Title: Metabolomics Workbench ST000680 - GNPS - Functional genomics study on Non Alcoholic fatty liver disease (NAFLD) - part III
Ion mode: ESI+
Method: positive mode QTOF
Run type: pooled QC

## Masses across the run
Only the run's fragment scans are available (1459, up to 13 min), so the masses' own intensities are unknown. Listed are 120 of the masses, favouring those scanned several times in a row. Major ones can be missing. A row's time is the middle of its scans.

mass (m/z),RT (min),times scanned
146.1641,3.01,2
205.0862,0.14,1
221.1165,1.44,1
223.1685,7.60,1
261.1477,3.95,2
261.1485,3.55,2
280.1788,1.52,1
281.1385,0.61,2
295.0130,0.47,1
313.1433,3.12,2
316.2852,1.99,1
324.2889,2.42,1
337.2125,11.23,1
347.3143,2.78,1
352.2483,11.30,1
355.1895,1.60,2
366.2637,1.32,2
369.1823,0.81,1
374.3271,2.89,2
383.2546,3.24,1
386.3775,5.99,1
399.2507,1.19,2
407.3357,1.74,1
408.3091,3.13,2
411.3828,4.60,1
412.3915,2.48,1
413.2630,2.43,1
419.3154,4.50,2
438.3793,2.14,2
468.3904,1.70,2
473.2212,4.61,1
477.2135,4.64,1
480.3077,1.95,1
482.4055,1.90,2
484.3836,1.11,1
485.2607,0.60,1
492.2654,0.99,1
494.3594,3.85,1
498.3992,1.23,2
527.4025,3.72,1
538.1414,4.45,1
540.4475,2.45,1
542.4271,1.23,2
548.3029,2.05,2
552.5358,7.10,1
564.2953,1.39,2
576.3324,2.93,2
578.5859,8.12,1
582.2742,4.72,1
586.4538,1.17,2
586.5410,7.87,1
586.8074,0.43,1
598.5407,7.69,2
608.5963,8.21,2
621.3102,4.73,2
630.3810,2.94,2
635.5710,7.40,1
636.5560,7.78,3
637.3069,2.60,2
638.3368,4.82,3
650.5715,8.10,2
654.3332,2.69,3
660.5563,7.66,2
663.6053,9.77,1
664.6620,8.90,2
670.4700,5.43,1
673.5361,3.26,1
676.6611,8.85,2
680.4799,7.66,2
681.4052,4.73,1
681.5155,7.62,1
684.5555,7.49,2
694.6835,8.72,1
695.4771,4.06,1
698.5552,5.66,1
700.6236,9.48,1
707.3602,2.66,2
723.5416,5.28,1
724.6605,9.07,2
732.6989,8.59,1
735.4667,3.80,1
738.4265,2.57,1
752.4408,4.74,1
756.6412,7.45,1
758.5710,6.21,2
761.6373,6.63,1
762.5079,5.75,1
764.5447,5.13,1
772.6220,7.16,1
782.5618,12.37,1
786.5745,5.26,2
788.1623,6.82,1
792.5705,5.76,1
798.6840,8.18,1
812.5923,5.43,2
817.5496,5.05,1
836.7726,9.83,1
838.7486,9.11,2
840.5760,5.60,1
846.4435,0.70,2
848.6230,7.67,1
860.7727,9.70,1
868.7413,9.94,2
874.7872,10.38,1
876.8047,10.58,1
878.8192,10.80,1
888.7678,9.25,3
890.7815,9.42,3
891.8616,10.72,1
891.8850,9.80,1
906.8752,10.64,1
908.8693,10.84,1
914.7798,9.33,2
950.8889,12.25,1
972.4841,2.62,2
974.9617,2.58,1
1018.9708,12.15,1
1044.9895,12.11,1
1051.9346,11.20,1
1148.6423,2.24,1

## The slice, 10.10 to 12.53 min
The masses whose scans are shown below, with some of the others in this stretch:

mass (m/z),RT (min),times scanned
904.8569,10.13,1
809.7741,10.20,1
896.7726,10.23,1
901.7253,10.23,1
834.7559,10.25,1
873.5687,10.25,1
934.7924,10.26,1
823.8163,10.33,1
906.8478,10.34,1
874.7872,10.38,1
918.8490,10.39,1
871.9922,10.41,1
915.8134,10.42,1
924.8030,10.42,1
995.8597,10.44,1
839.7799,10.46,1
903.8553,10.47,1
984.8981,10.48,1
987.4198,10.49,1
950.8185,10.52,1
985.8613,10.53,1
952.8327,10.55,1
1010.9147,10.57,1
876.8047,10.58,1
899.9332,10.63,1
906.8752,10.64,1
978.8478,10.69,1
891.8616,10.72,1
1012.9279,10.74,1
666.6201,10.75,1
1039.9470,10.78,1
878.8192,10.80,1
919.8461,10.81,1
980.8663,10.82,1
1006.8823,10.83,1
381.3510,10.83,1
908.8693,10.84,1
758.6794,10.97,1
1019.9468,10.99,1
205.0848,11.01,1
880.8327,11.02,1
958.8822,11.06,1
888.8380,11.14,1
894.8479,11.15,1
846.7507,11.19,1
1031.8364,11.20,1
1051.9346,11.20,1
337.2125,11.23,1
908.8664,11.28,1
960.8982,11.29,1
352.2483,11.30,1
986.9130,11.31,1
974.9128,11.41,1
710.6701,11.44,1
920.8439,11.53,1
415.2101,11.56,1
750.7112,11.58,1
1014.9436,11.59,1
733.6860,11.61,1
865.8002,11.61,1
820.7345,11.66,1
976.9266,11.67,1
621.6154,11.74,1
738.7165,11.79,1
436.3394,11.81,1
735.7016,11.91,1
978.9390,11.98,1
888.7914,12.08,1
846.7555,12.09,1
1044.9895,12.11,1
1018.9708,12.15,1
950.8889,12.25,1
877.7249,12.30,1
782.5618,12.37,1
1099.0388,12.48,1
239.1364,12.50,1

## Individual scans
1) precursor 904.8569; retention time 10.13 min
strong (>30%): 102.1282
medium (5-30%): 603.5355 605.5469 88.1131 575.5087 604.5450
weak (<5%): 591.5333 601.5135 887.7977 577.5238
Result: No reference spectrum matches. Formula: undetermined. By mass alone: 102.1282 C6H16N+, 88.1131 C5H14N+.

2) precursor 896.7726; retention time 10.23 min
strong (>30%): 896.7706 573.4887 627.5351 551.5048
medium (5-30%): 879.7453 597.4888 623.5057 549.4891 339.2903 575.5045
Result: Lipid: TG 54:6 (C57H98O6, [M+NH4]+).
Assigned peaks: 339.2903 = C21H39O3+; 549.4891 = C35H65O4+; 551.5048 = C35H67O4+; 573.4887 = C37H65O4+; 575.5045 = C37H67O4+; 597.4888 = C39H65O4+; 623.5057 = C41H67O4+; 627.5351 = C41H71O4+; 879.7453 = C57H99O6+; 896.7706 = C57H102NO6+ precursor

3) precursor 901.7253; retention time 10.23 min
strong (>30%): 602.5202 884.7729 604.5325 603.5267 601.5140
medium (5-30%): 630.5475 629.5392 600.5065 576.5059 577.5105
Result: Appears at about the same time as scan 2, and together they fit one molecule, C57H98O6, as [M+NH4]+ there and [M+Na]+ here. The ion is then C57H98NaO6+.

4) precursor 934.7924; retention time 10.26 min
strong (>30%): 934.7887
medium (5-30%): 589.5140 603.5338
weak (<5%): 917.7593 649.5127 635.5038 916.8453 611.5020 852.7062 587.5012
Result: Lipid: TG 57:8 (C60H100O6, [M+NH4]+).
Assigned peaks: 587.5012 = C38H67O4+; 603.5338 = C39H71O4+; 611.5020 = C40H67O4+; 635.5038 = C42H67O4+; 852.7062 = C54H94NO6+; 917.7593 = C60H101O6+; 934.7887 = C60H104NO6+ precursor

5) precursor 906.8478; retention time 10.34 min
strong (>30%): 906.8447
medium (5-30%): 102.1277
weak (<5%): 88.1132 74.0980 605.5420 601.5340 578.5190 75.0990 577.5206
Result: Best ion formula, uncertain: C57H112NO6+. (p = 0.83). Likely class: Glycerolipids.
Assigned peaks: 578.5190 = C36H68NO4+; 906.8447 = C57H112NO6+ precursor

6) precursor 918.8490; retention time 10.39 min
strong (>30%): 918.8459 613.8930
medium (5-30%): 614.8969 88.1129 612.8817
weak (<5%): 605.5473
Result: Best ion formula, uncertain: C58H112NO6+.

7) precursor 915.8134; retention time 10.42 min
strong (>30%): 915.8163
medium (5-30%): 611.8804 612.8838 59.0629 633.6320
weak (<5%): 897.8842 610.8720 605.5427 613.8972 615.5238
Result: Ion formula C57H107N2O6+; adduct and structure open. This ion alone may not settle the call.

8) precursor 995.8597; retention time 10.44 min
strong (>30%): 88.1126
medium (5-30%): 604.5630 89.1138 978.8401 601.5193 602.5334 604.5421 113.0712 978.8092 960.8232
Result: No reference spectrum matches. Formula: undetermined. By mass alone: 113.0712 C5H9N2O+, 88.1126 C5H14N+.

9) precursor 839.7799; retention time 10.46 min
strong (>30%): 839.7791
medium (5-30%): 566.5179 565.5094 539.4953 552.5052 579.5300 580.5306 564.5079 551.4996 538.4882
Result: Best ion formula, uncertain: C51H103N2O6+. This ion alone may not settle the call. (p = 0.74).
Assigned peaks: 566.5179 = C35H68NO4+; 580.5306 = C36H70NO4+; 839.7791 = C51H103N2O6+ precursor

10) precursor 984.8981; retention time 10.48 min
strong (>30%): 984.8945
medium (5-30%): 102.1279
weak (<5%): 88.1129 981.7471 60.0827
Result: Best ion formula, uncertain: C63H118NO6+. A better scan would help confirm this. (p = 0.84)

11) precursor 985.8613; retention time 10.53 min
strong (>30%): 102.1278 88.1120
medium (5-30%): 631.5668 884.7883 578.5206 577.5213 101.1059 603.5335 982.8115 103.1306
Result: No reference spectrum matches. Formula: undetermined. By mass alone: 102.1278 C6H16N+, 88.1120 C5H14N+.

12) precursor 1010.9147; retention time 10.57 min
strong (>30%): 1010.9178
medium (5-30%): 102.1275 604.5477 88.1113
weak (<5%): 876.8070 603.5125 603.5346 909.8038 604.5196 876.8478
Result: Best ion formula, uncertain: C65H120NO6+. (p = 0.72).
Assigned peaks: 603.5346 = C39H71O4+; 604.5477 = C35H74NO6+; 876.8070 = C55H106NO6+; 1010.9178 = C65H120NO6+ precursor

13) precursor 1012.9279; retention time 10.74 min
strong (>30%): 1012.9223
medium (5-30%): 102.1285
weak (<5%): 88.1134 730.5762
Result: Best ion formula, uncertain: C65H122NO6+. (p = 0.86) Likely class: Glycerolipids. A better scan would help confirm this.

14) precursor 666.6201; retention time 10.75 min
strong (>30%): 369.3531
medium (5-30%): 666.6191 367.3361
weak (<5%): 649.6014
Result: Fragments are those of a cholesteryl ester. Mass fits CE 18:2, C45H76O2, as [M+NH4]+.
Assigned peaks: 367.3361 = C27H43+; 369.3531 = C27H45+; 666.6191 = C45H80NO2+ precursor

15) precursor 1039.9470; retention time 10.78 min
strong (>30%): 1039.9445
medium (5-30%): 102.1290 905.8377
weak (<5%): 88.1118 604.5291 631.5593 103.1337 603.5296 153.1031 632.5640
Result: Best ion formula, uncertain: C67H124NO6+. The selected precursor is its M+1 isotope peak. (p = 0.67)

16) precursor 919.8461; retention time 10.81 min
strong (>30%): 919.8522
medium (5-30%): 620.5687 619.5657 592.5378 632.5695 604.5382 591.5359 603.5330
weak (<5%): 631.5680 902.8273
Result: Best ion formula, uncertain: C58H112NO6+. The selected precursor is its M+1 isotope peak.

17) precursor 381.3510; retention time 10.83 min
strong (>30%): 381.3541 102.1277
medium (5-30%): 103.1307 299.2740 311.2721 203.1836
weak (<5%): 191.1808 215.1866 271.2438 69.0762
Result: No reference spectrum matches. Formula: undetermined. By mass alone: 102.1277 C6H16N+.

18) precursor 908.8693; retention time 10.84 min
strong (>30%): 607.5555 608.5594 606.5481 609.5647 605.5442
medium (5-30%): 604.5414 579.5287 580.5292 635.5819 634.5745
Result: Ion formula C57H114NO6+; adduct and structure open.

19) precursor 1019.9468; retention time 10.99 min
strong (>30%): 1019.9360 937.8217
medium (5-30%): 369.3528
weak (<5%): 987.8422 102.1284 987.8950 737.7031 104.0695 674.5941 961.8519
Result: Best ion formula, uncertain: C72H123O2+. A better scan would help confirm this.

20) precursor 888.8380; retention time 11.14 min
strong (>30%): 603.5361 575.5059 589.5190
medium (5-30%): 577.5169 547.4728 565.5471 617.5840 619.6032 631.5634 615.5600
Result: Likely formula C57H106O5 ([M+NH4]+, ion C57H110NO5+). (p = 0.91). Likely class: Glycerolipids.
Assigned peaks: 547.4728 = C35H63O4+; 575.5059 = C37H67O4+; 577.5169 = C37H69O4+; 589.5190 = C38H69O4+; 603.5361 = C39H71O4+; 617.5840 = C41H77O3+; 619.6032 = C41H79O3+; 631.5634 = C41H75O4+

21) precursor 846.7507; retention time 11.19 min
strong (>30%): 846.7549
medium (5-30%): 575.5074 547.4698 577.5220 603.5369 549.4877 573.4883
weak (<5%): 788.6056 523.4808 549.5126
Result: Likely formula C53H96O6 ([M+NH4]+, ion C53H100NO6+). (p = 0.95).
Assigned peaks: 547.4698 = C35H63O4+; 549.4877 = C35H65O4+; 573.4883 = C37H65O4+; 575.5074 = C37H67O4+; 577.5220 = C37H69O4+; 603.5369 = C39H71O4+; 846.7549 = C53H100NO6+ precursor

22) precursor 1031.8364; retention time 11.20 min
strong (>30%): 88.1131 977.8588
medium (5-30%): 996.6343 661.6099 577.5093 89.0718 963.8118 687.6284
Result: Best ion formula, uncertain: C65H116KO6+. This ion alone may not settle the call.

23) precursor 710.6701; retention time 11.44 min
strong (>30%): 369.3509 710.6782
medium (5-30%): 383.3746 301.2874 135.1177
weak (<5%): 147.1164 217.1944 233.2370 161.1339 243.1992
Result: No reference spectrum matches. Ranked ion formulas (unconfirmed): C44H88NO5+ 0.39. By mass alone: 135.1177 C10H15+.

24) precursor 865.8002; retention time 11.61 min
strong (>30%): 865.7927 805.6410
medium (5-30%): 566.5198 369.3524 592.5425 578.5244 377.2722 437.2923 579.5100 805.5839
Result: Best ion formula, uncertain: C53H105N2O6+. This ion alone may not settle the call. (p = 0.64).
Assigned peaks: 369.3524 = C27H45+; 437.2923 = C25H41O6+; 579.5100 = C35H67N2O4+; 865.7927 = C53H105N2O6+ precursor

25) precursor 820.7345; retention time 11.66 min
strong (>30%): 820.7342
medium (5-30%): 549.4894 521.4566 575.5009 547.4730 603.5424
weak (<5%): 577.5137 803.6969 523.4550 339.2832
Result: Formula only (level 4): C51H94O6, [M+NH4]+.
Assigned peaks: 521.4566 = C33H61O4+; 547.4730 = C35H63O4+; 549.4894 = C35H65O4+; 575.5009 = C37H67O4+; 820.7342 = C51H98NO6+ precursor

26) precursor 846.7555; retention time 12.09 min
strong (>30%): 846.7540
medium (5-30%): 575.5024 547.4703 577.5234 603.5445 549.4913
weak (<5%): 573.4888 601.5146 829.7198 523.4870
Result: Ion formula C53H100NO6+; adduct and structure open. (p = 0.99). Likely class: Glycerolipids.
Assigned peaks: 547.4703 = C35H63O4+; 549.4913 = C35H65O4+; 573.4888 = C37H65O4+; 575.5024 = C37H67O4+; 577.5234 = C37H69O4+; 846.7540 = C53H100NO6+ precursor

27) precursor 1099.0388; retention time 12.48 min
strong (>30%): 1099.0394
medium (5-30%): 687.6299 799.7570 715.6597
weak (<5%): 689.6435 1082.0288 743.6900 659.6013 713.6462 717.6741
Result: Likely formula C71H132O6 ([M+NH4]+, ion C71H136NO6+). (p = 0.99). Likely class: Glycerolipids.
Assigned peaks: 659.6013 = C43H79O4+; 687.6299 = C45H83O4+; 689.6435 = C45H85O4+; 713.6462 = C47H85O4+; 715.6597 = C47H87O4+; 717.6741 = C47H89O4+; 743.6900 = C49H91O4+; 799.7570 = C53H99O4+; 1082.0288 = C71H135NO5+•; 1099.0394 = C71H136NO6+ precursor

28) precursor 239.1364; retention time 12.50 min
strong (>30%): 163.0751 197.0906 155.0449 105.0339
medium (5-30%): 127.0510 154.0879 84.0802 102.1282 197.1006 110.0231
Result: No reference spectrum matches. Formula: undetermined. By mass alone: 102.1282 C6H16N+, 84.0802 C5H10N+.

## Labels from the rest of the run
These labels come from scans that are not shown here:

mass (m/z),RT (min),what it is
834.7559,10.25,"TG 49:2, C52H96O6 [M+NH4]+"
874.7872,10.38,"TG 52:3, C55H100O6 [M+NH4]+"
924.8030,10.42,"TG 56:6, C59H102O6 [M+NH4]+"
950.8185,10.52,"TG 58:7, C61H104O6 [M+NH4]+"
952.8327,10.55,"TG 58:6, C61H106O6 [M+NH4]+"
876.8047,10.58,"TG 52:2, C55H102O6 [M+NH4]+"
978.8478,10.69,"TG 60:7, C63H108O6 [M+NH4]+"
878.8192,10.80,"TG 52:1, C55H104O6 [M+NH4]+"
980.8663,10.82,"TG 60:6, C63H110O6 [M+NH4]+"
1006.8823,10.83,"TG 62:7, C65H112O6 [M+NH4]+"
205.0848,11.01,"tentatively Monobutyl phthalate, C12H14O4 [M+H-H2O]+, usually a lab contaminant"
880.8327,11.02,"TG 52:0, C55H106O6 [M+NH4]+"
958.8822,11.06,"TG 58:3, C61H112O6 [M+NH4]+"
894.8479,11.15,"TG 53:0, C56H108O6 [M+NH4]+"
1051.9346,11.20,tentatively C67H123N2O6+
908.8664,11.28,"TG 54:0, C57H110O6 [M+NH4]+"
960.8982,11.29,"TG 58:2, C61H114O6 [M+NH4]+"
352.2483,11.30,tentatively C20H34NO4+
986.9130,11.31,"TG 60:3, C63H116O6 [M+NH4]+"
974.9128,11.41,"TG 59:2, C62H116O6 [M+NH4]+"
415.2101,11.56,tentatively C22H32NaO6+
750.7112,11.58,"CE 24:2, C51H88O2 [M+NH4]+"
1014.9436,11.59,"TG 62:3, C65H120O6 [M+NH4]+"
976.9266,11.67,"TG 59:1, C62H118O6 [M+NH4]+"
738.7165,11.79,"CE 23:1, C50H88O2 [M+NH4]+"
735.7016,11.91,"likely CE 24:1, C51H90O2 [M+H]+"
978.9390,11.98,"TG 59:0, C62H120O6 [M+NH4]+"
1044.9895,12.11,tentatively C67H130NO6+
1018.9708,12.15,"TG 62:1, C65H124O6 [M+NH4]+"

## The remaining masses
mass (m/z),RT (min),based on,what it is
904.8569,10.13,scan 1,unassigned
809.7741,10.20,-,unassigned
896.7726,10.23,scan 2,"TG 54:6, C57H98O6 [M+NH4]+"
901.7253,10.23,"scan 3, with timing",probably [M+Na]+ of the molecule that gives 896.7726 (TG 54:6)
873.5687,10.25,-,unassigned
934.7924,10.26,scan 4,"TG 57:8, C60H100O6 [M+NH4]+"
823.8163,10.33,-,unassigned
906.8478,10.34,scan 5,tentatively C57H112NO6+
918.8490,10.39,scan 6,tentatively C58H112NO6+
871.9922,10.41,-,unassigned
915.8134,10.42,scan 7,probably C57H107N2O6+
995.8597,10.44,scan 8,unassigned
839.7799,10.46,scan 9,tentatively C51H103N2O6+
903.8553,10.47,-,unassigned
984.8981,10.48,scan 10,tentatively C63H118NO6+
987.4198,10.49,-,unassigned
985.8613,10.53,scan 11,unassigned
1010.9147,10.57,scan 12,tentatively C65H120NO6+
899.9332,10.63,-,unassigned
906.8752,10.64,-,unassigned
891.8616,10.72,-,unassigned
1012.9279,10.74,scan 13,tentatively C65H122NO6+
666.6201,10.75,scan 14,"CE 18:2, C45H76O2 [M+NH4]+"
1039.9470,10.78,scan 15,perhaps an isotope peak of C67H124NO6+
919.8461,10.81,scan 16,perhaps an isotope peak of C58H112NO6+
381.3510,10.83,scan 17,unassigned
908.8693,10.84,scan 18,probably C57H114NO6+
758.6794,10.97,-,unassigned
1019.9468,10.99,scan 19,tentatively C72H123O2+
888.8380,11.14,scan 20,probably C57H106O5 [M+NH4]+
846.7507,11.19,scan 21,probably C53H96O6 [M+NH4]+
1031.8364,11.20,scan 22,tentatively C65H116KO6+
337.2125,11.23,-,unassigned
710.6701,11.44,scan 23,unassigned
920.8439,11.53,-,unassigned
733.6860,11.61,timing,probably [M+H]+ of the molecule that gives 750.7112 (CE 24:2)
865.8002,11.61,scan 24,tentatively C53H105N2O6+
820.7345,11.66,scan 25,probably C51H94O6 [M+NH4]+
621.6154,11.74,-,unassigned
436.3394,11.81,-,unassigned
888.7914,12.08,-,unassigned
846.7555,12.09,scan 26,C53H100NO6+
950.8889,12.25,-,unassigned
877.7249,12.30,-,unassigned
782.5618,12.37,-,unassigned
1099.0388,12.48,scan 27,probably C71H132O6 [M+NH4]+
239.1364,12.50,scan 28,unassigned

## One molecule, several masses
- At 10.23 min, 2 masses probably come from one molecule, TG 54:6 (C57H98O6): 896.7726 [M+NH4]+ and 901.7253 [M+Na]+.
- At 11.58 min, 2 masses probably come from one molecule, CE 24:2 (C51H88O2): 750.7112 [M+NH4]+ and 733.6860 [M+H]+.